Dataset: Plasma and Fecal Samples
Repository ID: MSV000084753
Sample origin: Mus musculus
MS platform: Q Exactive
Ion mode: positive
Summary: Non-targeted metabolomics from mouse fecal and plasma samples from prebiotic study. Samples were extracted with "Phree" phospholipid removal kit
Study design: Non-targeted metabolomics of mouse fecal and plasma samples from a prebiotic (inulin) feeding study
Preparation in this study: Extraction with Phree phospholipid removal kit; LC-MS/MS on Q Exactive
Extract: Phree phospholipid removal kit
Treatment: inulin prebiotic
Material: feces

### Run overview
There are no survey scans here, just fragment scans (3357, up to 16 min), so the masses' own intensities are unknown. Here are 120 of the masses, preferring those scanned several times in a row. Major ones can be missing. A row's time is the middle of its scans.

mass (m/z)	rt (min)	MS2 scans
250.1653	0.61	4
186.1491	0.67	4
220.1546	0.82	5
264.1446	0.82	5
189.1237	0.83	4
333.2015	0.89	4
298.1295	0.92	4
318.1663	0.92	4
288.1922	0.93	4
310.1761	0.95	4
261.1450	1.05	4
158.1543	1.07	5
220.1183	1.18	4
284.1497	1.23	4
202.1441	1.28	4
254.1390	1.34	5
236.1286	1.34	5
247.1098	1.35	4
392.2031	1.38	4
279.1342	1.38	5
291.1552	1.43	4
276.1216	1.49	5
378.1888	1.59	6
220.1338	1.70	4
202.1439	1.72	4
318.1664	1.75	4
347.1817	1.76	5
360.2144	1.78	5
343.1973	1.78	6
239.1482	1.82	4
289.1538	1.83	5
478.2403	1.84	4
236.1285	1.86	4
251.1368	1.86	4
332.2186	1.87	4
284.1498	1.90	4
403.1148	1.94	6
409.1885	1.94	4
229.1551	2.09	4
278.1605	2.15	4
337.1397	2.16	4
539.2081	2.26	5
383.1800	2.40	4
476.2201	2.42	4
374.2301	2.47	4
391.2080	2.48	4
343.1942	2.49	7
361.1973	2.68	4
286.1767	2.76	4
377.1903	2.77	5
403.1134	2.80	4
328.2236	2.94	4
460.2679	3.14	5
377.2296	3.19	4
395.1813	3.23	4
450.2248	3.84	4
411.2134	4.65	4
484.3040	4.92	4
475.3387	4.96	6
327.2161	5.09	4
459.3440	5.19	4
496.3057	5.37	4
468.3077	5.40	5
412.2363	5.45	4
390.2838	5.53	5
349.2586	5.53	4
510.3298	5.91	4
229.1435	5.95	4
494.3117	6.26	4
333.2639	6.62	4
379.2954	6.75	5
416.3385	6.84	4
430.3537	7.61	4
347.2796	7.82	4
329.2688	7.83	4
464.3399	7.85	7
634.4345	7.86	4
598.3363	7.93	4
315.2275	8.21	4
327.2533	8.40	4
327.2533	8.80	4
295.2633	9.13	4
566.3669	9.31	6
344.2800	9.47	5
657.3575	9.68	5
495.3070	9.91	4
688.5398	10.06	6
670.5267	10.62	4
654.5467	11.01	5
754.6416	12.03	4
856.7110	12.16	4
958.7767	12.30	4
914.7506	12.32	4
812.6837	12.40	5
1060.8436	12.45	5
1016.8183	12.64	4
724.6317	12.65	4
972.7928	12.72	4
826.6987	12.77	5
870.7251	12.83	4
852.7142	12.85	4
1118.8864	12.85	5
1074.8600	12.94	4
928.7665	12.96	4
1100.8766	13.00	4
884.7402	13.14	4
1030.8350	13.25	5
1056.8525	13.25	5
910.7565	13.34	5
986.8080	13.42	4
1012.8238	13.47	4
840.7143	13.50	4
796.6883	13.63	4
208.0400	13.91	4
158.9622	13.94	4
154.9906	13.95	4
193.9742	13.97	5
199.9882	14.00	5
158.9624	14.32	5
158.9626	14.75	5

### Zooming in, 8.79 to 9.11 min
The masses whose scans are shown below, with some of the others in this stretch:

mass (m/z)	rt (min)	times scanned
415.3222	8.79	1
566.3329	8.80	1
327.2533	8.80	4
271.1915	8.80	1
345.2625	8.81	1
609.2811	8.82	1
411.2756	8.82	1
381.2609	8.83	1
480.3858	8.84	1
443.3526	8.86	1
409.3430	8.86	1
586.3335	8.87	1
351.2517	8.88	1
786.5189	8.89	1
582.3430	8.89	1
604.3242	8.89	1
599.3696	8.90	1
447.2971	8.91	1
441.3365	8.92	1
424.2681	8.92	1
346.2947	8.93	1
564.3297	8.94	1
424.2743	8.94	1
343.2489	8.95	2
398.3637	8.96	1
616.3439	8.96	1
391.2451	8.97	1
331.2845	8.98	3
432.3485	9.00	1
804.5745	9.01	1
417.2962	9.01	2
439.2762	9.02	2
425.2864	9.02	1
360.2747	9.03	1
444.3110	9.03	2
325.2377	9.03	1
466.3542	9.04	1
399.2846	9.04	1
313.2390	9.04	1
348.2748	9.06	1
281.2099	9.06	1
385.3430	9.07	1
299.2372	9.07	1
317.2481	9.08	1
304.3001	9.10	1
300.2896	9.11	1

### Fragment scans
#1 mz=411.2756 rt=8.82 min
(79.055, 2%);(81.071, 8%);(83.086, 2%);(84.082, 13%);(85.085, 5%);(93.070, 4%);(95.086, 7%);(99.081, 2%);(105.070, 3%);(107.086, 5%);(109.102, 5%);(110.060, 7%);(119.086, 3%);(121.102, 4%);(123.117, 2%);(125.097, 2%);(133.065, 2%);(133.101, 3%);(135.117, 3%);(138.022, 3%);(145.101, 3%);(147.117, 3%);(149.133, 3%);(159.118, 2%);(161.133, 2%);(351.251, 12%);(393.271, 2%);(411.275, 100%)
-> Fragments with one fitting formula: 161.133 C12H17+, 159.118 C12H15+, 149.133 C11H17+, 147.117 C11H15+, 145.101 C11H13+, 135.117 C10H15+, 133.101 C10H13+, 125.097 C8H13O+, 123.117 C9H15+, 121.102 C9H13+, 119.086 C9H11+, 110.060 C6H8NO+, 109.102 C8H13+, 107.086 C8H11+, 105.070 C8H9+, 99.081 C6H11O+, 95.086 C7H11+, 93.070 C7H9+, 84.082 C5H10N+, 83.086 C6H11+, 81.071 C6H9+, 79.055 C6H7+. No formula scored well. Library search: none.

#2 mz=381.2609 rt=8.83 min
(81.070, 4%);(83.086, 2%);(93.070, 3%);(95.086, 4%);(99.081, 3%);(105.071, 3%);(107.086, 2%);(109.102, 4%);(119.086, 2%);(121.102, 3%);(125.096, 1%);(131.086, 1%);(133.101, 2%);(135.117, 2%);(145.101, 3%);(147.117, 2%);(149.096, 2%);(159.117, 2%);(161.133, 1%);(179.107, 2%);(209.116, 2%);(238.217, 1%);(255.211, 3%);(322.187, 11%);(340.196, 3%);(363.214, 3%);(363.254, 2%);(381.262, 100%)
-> Tentative composition C20H38NaO5+. Another ion of the same compound would help confirm this.
Peak formulas, by exact mass:
  81.070 = C6H9+
  83.086 = C6H11+
  93.070 = C7H9+
  95.086 = C7H11+
  99.081 = C6H11O+
  105.071 = C8H9+
  107.086 = C8H11+
  109.102 = C8H13+
  119.086 = C9H11+
  121.102 = C9H13+
  125.096 = C8H13O+
  131.086 = C10H11+
  133.101 = C10H13+
  135.117 = C10H15+
  145.101 = C11H13+
  147.117 = C11H15+
  149.096 = C10H13O+
  159.117 = C12H15+
  161.133 = C12H17+
  179.107 = C11H15O2+
  209.116 = C10H18NaO3+
  255.211 = C19H27+
  381.262 = C20H38NaO5+ (precursor)

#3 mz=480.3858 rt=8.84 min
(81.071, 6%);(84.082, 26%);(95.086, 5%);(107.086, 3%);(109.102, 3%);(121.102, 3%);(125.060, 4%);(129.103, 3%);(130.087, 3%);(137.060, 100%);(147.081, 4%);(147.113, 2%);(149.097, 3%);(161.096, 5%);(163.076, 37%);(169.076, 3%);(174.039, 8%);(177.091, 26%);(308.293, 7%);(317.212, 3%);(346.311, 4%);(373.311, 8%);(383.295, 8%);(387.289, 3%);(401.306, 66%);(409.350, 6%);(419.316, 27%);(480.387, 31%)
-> Fragments with one fitting formula: 95.086 C7H11+, 84.082 C5H10N+, 81.071 C6H9+. No formula scored well. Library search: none.

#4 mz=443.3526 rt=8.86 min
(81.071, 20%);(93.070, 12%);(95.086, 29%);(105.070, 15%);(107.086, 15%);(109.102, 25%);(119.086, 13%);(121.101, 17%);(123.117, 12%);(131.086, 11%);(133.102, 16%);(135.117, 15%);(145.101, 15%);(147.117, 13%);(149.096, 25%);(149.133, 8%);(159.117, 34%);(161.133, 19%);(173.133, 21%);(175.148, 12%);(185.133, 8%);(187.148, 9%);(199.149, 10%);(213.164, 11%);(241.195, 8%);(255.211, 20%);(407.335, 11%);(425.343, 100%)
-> Level 3: related to the [M+H-H2O]+ ion of 7alpha-Hydroxycholesterol, CC(C)CCCC(C)C1CCC2C3C(O)C=C4CC(O)CCC4(C)C3CCC12C, with +C2H2O2 (+58.0055 Da). That gives C29H47O3+. The link is tentative.
Peak formulas, by exact mass:
  81.071 = C6H9+
  93.070 = C7H9+
  95.086 = C7H11+
  105.070 = C8H9+
  107.086 = C8H11+
  109.102 = C8H13+
  119.086 = C9H11+
  121.101 = C9H13+
  123.117 = C9H15+
  131.086 = C10H11+
  133.102 = C10H13+
  135.117 = C10H15+
  145.101 = C11H13+
  147.117 = C11H15+
  149.133 = C11H17+
  159.117 = C12H15+
  161.133 = C12H17+
  173.133 = C13H17+
  175.148 = C13H19+
  185.133 = C14H17+
  187.148 = C14H19+
  199.149 = C15H19+
  213.164 = C16H21+
  241.195 = C18H25+
  255.211 = C19H27+
  425.343 = C29H45O2+ (H2O lost)

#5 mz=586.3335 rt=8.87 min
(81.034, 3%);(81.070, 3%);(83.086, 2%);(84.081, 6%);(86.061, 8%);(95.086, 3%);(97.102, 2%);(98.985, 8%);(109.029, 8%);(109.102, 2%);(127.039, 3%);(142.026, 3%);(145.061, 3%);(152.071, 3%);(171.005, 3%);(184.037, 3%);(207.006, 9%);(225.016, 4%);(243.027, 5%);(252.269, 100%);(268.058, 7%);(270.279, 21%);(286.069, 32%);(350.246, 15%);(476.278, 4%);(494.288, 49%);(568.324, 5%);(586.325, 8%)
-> Fragments with one fitting formula: 109.029 C6H5O2+, 86.061 C4H8NO+, 84.081 C5H10N+. Formula candidates: C26H53NO11P+ 0.43. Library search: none.

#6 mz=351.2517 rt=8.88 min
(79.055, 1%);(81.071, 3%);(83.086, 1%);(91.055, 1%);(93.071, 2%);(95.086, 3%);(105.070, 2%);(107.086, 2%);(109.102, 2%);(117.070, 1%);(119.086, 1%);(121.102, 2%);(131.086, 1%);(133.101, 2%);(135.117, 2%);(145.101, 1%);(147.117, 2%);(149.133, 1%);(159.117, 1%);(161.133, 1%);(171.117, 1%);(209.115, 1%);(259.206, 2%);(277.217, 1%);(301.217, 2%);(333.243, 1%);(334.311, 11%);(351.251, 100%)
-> Fragments with one fitting formula: 161.133 C12H17+, 159.117 C12H15+, 149.133 C11H17+, 147.117 C11H15+, 145.101 C11H13+, 135.117 C10H15+, 133.101 C10H13+, 131.086 C10H11+, 121.102 C9H13+, 119.086 C9H11+, 117.070 C9H9+, 109.102 C8H13+, 107.086 C8H11+, 105.070 C8H9+, 95.086 C7H11+, 93.071 C7H9+, 91.055 C7H7+, 83.086 C6H11+, 81.071 C6H9+, 79.055 C6H7+. No formula scored well. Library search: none.

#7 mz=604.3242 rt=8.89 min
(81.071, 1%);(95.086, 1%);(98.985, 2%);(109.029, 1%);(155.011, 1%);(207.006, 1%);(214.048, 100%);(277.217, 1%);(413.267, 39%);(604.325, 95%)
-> C34H47NNaO7+; most likely C34H47NO7 as [M+Na]+. No structure assigned.
Possible structures for C34H47NO7 [M+Na]+ (probability):
  CC(CCC(=O)O)C1CCC2C3C(O)CC4CC(OC(=O)CC5C(=O)Nc6ccccc65)CCC4(C)C3CC(O)C12C (in silico): 20%
  none of these: 80%
Peak formulas, by exact mass:
  214.048 = C10H9NNaO3+
  413.267 = C24H38NaO4+
  604.325 = C34H47NNaO7+ (precursor)

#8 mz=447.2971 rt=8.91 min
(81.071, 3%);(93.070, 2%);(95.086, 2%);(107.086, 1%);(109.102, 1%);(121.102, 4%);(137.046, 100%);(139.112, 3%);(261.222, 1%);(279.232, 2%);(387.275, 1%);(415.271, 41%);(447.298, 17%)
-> Precursor loses CH4O to 415.271. Formula candidates: C24H39N4O4+ 0.42. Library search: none.

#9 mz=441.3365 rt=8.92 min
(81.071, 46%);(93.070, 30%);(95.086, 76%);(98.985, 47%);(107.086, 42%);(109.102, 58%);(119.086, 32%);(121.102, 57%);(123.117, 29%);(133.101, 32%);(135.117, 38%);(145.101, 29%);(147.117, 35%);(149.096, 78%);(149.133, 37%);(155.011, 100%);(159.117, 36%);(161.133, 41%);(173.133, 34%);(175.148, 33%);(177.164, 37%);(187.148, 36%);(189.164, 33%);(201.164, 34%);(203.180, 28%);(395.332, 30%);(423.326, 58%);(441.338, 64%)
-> The ion is C29H45O3+. A better scan would help confirm this.
Peak formulas, by exact mass:
  81.071 = C6H9+
  93.070 = C7H9+
  95.086 = C7H11+
  107.086 = C8H11+
  109.102 = C8H13+
  119.086 = C9H11+
  121.102 = C9H13+
  123.117 = C9H15+
  133.101 = C10H13+
  135.117 = C10H15+
  145.101 = C11H13+
  147.117 = C11H15+
  149.096 = C10H13O+
  149.133 = C11H17+
  159.117 = C12H15+
  161.133 = C12H17+
  173.133 = C13H17+
  175.148 = C13H19+
  177.164 = C13H21+
  187.148 = C14H19+
  189.164 = C14H21+
  201.164 = C15H21+
  203.180 = C15H23+
  395.332 = C28H43O+ (CH2O2 lost)
  423.326 = C29H43O2+ (H2O lost)
  441.338 = C29H45O3+ (precursor)

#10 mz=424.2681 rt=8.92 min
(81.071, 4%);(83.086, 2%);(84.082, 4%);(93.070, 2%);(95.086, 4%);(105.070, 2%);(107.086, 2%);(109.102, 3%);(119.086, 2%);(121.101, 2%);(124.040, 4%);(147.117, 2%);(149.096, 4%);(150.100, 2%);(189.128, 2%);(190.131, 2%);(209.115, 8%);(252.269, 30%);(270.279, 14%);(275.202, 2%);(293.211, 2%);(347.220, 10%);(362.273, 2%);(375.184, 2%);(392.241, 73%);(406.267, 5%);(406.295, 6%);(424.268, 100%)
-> Fragments with one fitting formula: 124.040 C6H6NO2+, 84.082 C5H10N+, 81.071 C6H9+. No formula scored well. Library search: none.

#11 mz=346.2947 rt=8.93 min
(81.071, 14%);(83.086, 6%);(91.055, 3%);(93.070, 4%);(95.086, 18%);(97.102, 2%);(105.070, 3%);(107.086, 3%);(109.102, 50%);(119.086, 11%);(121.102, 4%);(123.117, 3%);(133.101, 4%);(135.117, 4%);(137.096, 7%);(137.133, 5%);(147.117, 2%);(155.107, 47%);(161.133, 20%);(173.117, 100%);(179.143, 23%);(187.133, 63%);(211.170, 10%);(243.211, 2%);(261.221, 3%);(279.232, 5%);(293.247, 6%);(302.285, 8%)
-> Tentatively the lipid FA 19:1;O2 (C19H36O4, [M+NH4]+).
Peak formulas, by exact mass:
  81.071 = C6H9+
  83.086 = C6H11+
  93.070 = C7H9+
  95.086 = C7H11+
  109.102 = C8H13+
  119.086 = C9H11+
  121.102 = C9H13+
  133.101 = C10H13+
  137.096 = C9H13O+
  137.133 = C10H17+
  155.107 = C9H15O2+
  161.133 = C12H17+
  173.117 = C9H17O3+
  179.143 = C12H19O+
  187.133 = C10H19O3+
  279.232 = C18H31O2+
  293.247 = C19H33O2+ (2 H2O + NH3 lost)

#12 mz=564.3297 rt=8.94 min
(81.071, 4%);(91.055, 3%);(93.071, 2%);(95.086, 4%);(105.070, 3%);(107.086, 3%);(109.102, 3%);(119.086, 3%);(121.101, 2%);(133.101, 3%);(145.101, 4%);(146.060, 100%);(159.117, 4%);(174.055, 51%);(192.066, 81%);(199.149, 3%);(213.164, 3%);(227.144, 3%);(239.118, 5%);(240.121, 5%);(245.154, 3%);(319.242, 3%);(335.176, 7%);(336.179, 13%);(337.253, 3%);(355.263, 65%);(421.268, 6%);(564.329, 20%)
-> C34H46NO6+; most likely C34H45NO6 as [M+H]+. No structure assigned. A better scan would help confirm this.
Possible structures for C34H45NO6 [M+H]+ (probability):
  CC(CCC(=O)O)C1CCC2C3C(=O)CC4CC(OC(=O)CC5C(=O)Nc6ccccc65)CCC4(C)C3CCC12C (in silico): 10%
  CC(CCC(=O)O)C1CCC2C3CCC4CC(OC(=O)CC5C(=O)Nc6ccccc65)CCC4(C)C3CC(=O)C12C (in silico): 3%
  none of these: 87%
Peak formulas, by exact mass:
  95.086 = C7H11+
  146.060 = C9H8NO+
  174.055 = C10H8NO2+
  192.066 = C10H10NO3+
  355.263 = C24H35O2+
  564.329 = C34H46NO6+ (precursor)

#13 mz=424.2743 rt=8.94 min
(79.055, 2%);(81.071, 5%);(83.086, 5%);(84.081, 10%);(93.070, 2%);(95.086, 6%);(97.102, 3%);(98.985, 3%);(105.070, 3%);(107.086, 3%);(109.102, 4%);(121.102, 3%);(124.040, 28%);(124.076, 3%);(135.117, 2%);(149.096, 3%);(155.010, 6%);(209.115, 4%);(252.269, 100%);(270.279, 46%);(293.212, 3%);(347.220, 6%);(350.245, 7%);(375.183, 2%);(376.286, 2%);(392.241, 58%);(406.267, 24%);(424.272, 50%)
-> Fragments with one fitting formula: 124.040 C6H6NO2+, 95.086 C7H11+, 84.081 C5H10N+, 81.071 C6H9+. No formula scored well. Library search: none.

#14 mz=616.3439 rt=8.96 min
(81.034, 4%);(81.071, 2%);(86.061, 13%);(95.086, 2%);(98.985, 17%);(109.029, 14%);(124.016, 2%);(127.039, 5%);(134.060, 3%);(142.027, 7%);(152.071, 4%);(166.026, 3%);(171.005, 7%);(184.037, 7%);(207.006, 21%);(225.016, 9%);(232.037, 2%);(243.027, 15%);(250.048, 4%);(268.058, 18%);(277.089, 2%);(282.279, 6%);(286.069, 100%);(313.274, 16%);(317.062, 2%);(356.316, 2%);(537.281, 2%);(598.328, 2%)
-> Tentative composition C27H55NO12P+.
Peak formulas, by exact mass:
  86.061 = C4H8NO+
  98.985 = H4O4P+
  109.029 = C6H5O2+
  127.039 = C6H7O3+
  142.027 = C2H9NO4P+
  152.071 = C8H10NO2+
  171.005 = C3H8O6P+
  184.037 = C4H11NO5P+
  207.006 = C6H8O6P+
  225.016 = C6H10O7P+
  243.027 = C6H12O8P+
  268.058 = C8H15NO7P+
  282.279 = C18H36NO+
  286.069 = C8H17NO8P+
  313.274 = C19H37O3+

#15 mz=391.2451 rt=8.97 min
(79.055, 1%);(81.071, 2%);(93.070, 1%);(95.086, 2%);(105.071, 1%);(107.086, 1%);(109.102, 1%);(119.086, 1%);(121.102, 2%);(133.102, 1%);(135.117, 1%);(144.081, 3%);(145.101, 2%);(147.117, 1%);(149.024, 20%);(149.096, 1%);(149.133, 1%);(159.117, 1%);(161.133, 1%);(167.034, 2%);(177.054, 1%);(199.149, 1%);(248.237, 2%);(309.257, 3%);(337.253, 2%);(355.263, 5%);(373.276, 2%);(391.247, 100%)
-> C21H36NaO5+; most likely C21H36O5 as [M+Na]+. No structure assigned.
Peak formulas, by exact mass:
  81.071 = C6H9+
  93.070 = C7H9+
  95.086 = C7H11+
  105.071 = C8H9+
  107.086 = C8H11+
  109.102 = C8H13+
  121.102 = C9H13+
  133.102 = C10H13+
  135.117 = C10H15+
  145.101 = C11H13+
  147.117 = C11H15+
  149.024 = C8H5O3+
  149.096 = C10H13O+
  149.133 = C11H17+
  159.117 = C12H15+
  161.133 = C12H17+
  167.034 = C8H7O4+
  177.054 = C10H9O3+
  199.149 = C15H19+
  391.247 = C21H36NaO5+ (precursor)

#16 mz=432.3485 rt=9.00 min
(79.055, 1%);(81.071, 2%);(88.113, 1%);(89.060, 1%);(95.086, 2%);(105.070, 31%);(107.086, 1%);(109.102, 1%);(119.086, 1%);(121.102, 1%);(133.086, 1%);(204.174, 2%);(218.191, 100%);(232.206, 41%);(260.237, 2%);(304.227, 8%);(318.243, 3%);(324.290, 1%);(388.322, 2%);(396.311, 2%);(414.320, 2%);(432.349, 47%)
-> The ion is C27H46NO3+.
Peak formulas, by exact mass:
  105.070 = C8H9+
  218.191 = C15H24N+
  232.206 = C16H26N+
  304.227 = C19H30NO2+
  432.349 = C27H46NO3+ (precursor)

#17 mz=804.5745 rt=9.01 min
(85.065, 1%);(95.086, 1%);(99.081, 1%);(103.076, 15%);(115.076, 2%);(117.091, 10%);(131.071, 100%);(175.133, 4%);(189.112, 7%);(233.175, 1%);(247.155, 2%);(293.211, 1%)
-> Fragments with one fitting formula: 117.091 C6H13O2+, 103.076 C5H11O2+. No formula scored well. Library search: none.

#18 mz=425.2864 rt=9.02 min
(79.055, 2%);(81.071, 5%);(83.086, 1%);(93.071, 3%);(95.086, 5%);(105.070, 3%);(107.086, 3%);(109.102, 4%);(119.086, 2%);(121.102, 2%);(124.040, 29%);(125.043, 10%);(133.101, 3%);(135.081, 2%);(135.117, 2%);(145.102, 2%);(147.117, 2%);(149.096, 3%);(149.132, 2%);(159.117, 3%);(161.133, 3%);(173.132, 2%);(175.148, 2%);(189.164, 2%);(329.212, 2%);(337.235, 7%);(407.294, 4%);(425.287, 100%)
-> Fragments with one fitting formula: 173.132 C13H17+, 161.133 C12H17+, 159.117 C12H15+, 149.132 C11H17+, 147.117 C11H15+, 145.102 C11H13+, 135.117 C10H15+, 135.081 C9H11O+, 133.101 C10H13+, 124.040 C6H6NO2+, 121.102 C9H13+, 119.086 C9H11+, 109.102 C8H13+, 107.086 C8H11+, 105.070 C8H9+, 95.086 C7H11+, 93.071 C7H9+, 83.086 C6H11+, 81.071 C6H9+, 79.055 C6H7+. No formula scored well. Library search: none.

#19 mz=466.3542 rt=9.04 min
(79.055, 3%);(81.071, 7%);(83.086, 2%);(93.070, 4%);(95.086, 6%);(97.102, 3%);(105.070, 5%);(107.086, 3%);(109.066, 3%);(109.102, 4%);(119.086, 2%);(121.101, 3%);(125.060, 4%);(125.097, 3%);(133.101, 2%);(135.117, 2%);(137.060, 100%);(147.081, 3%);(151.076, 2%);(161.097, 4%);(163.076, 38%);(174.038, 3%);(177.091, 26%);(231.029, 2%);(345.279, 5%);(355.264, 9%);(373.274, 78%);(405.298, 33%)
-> Formula candidates: C27H48NO5+ 0.67. If C27H48NO5+: assigned product ions: 373.274 C24H37O3+, 355.264 C24H35O2+, 345.279 C23H37O2+, 177.091 C11H13O2+, 163.076 C10H11O2+, 161.097 C11H13O+, 137.060 C8H9O2+, 125.060 C7H9O2+, 105.070 C8H9+, 95.086 C7H11+, 81.071 C6H9+. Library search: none.

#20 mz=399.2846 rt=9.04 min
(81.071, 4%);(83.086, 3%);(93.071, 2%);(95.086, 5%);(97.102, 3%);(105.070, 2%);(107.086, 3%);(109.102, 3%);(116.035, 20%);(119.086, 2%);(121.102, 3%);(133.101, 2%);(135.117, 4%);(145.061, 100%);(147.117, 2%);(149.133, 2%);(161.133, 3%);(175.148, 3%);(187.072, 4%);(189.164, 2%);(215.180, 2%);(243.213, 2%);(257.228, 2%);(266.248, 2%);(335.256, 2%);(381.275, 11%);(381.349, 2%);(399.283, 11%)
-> The ion is C21H39N2O5+.
Peak formulas, by exact mass:
  81.071 = C6H9+
  95.086 = C7H11+
  116.035 = C4H6NO3+
  145.061 = C5H9N2O3+
  381.275 = C21H37N2O4+ (H2O lost)
  399.283 = C21H39N2O5+ (precursor)

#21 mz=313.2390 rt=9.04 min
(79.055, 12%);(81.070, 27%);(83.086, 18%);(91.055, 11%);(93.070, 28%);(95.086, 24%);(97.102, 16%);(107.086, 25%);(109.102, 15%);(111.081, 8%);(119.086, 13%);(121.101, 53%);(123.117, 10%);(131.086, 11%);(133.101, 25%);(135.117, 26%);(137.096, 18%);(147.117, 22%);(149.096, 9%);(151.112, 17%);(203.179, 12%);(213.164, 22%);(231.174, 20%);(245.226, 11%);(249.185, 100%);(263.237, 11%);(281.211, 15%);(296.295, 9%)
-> [M+H]+ of C18H32O4; a weak lead is dimethyl (E)-hexadec-7-enedioate, COC(=O)CCCCCC=CCCCCCCCC(=O)OC or something close to it.
Possible structures for C18H32O4 [M+H]+ (probability):
  dimethyl (E)-hexadec-7-enedioate, COC(=O)CCCCCC=CCCCCCCCC(=O)OC: 35%
  none of these: 65%
Peak formulas, by exact mass:
  79.055 = C6H7+
  81.070 = C6H9+
  83.086 = C6H11+
  91.055 = C7H7+
  93.070 = C7H9+
  95.086 = C7H11+
  97.102 = C7H13+
  107.086 = C8H11+
  109.102 = C8H13+
  111.081 = C7H11O+
  119.086 = C9H11+
  121.101 = C9H13+
  123.117 = C9H15+
  131.086 = C10H11+
  133.101 = C10H13+
  135.117 = C10H15+
  137.096 = C9H13O+
  147.117 = C11H15+
  149.096 = C10H13O+
  151.112 = C10H15O+
  203.179 = C15H23+
  213.164 = C16H21+
  231.174 = C16H23O+
  249.185 = C16H25O2+
  281.211 = C17H29O3+ (CH4O lost)

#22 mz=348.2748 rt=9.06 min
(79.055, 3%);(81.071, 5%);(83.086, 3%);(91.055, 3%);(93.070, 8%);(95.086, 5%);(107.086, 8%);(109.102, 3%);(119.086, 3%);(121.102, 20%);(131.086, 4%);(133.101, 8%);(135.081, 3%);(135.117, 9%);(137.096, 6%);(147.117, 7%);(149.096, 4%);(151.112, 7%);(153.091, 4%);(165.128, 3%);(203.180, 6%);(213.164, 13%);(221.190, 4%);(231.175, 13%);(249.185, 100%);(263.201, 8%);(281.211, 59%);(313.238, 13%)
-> C18H38NO5+; most likely C18H34O5 as [M+NH4]+. No structure assigned. Likely class: Fatty Acyls.
Possible structures for C18H34O5 [M+NH4]+ (probability):
  COC(=O)CCCCCCCC(O)CCCCCCC(=O)OC (in silico): 11%
  COC(=O)CCCCCCCCC(O)CCCCCC(=O)OC (in silico): 3%
  none of these: 86%
Peak formulas, by exact mass:
  81.071 = C6H9+
  93.070 = C7H9+
  95.086 = C7H11+
  107.086 = C8H11+
  121.102 = C9H13+
  131.086 = C10H11+
  133.101 = C10H13+
  135.117 = C10H15+
  137.096 = C9H13O+
  147.117 = C11H15+
  149.096 = C10H13O+
  151.112 = C10H15O+
  153.091 = C9H13O2+
  203.180 = C15H23+
  221.190 = C15H25O+
  231.175 = C16H23O+
  249.185 = C16H25O2+
  263.201 = C17H27O2+
  281.211 = C17H29O3+
  313.238 = C18H33O4+ (H2O + NH3 lost)

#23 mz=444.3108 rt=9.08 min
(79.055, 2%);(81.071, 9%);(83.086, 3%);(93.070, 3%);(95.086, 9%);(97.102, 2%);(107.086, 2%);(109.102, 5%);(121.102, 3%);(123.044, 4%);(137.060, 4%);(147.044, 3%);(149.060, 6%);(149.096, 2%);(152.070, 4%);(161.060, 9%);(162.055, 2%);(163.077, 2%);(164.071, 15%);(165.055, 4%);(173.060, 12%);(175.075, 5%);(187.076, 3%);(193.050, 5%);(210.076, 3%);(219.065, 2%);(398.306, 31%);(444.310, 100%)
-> Tentative composition C27H42NO4+.
Possible structures for C27H41NO4 [M+H]+ (probability):
  CCC=CCC=CCC=CCCCCCCCCNC(Cc1ccc(O)c(O)c1)C(=O)O (in silico): 10%
  none of these: 90%
Peak formulas, by exact mass:
  79.055 = C6H7+
  81.071 = C6H9+
  83.086 = C6H11+
  93.070 = C7H9+
  95.086 = C7H11+
  97.102 = C7H13+
  107.086 = C8H11+
  109.102 = C8H13+
  121.102 = C9H13+
  123.044 = C7H7O2+
  137.060 = C8H9O2+
  147.044 = C9H7O2+
  149.060 = C9H9O2+
  149.096 = C10H13O+
  152.070 = C8H10NO2+
  161.060 = C10H9O2+
  162.055 = C9H8NO2+
  163.077 = C10H11O2+
  164.071 = C9H10NO2+
  165.055 = C9H9O3+
  173.060 = C11H9O2+
  175.075 = C11H11O2+
  187.076 = C12H11O2+
  193.050 = C10H9O4+
  210.076 = C10H12NO4+
  219.065 = C12H11O4+
  398.306 = C26H40NO2+ (CH2O2 lost)
  444.310 = C27H42NO4+ (precursor)

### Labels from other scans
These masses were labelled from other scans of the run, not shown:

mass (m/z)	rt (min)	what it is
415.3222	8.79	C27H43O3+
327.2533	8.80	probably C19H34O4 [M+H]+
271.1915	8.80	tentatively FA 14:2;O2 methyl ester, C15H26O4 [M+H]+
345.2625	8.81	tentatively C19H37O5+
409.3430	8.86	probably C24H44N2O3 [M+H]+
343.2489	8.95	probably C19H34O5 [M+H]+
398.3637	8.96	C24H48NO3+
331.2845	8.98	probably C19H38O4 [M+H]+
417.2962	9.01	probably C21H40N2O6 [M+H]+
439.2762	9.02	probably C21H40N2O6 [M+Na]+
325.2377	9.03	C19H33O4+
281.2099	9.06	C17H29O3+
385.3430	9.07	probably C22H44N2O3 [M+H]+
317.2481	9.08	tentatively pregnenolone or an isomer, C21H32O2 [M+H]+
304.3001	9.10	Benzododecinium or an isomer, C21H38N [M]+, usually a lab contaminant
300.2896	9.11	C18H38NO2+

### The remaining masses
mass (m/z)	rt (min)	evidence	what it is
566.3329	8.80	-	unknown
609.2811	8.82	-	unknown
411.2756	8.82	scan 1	unknown
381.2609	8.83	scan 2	tentatively C20H38NaO5+
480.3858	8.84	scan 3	unknown
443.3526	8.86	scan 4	C29H47O3+
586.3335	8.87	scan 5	unknown
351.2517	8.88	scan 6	unknown
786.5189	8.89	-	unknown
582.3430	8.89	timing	probably [M+H]+ of the molecule that gives 604.3242 (C34H47NO7)
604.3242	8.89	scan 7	probably C34H47NO7 [M+Na]+
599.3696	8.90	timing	probably [M+NH4]+ of the molecule that gives 604.3242 (C34H47NO7)
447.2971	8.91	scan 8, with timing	probably [M+K]+ of the molecule that gives 409.3430 (C24H44N2O3)
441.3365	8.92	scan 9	probably C29H45O3+
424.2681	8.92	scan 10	unknown
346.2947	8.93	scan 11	tentatively FA 19:1;O2, C19H36O4 [M+NH4]+
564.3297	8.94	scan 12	probably C34H45NO6 [M+H]+
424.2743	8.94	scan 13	unknown
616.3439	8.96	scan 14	tentatively C27H55NO12P+
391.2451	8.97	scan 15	probably C21H36O5 [M+Na]+
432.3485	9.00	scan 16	C27H46NO3+
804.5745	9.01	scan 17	unknown
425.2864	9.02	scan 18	unknown
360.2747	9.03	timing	probably [M+NH4]+ of the molecule that gives 343.2489 (C19H34O5)
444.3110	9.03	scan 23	tentatively C27H42NO4+
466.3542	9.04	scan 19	unknown
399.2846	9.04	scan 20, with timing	probably [M+H-H2O]+ of the molecule that gives 417.2962 (C21H40N2O6)
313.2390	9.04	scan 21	tentatively dimethyl (E)-hexadec-7-enedioate or an isomer, C18H32O4 [M+H]+
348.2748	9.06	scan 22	probably C18H34O5 [M+NH4]+
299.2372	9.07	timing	probably [M+H-H2O]+ of the molecule that gives 317.2481 (tentatively pregnenolone or an isomer)

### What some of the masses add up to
- At 8.86 min, 2 masses probably come from one molecule, C24H44N2O3: 409.3430 [M+H]+ and 447.2971 [M+K]+.
- At 8.89 min, 3 masses probably come from one molecule, C34H47NO7: 604.3242 [M+Na]+, 582.3430 [M+H]+ and 599.3696 [M+NH4]+.
- At 8.95 min, 2 masses probably come from one molecule, C19H34O5: 343.2489 [M+H]+ and 360.2747 [M+NH4]+.
- At 9.01 min, 2 masses probably come from one molecule, C21H40N2O6: 417.2962 [M+H]+ and 399.2846 [M+H-H2O]+.
- At 9.08 min, 2 masses probably come from one molecule, tentatively pregnenolone or an isomer (C21H32O2): 317.2481 [M+H]+ and 299.2372 [M+H-H2O]+.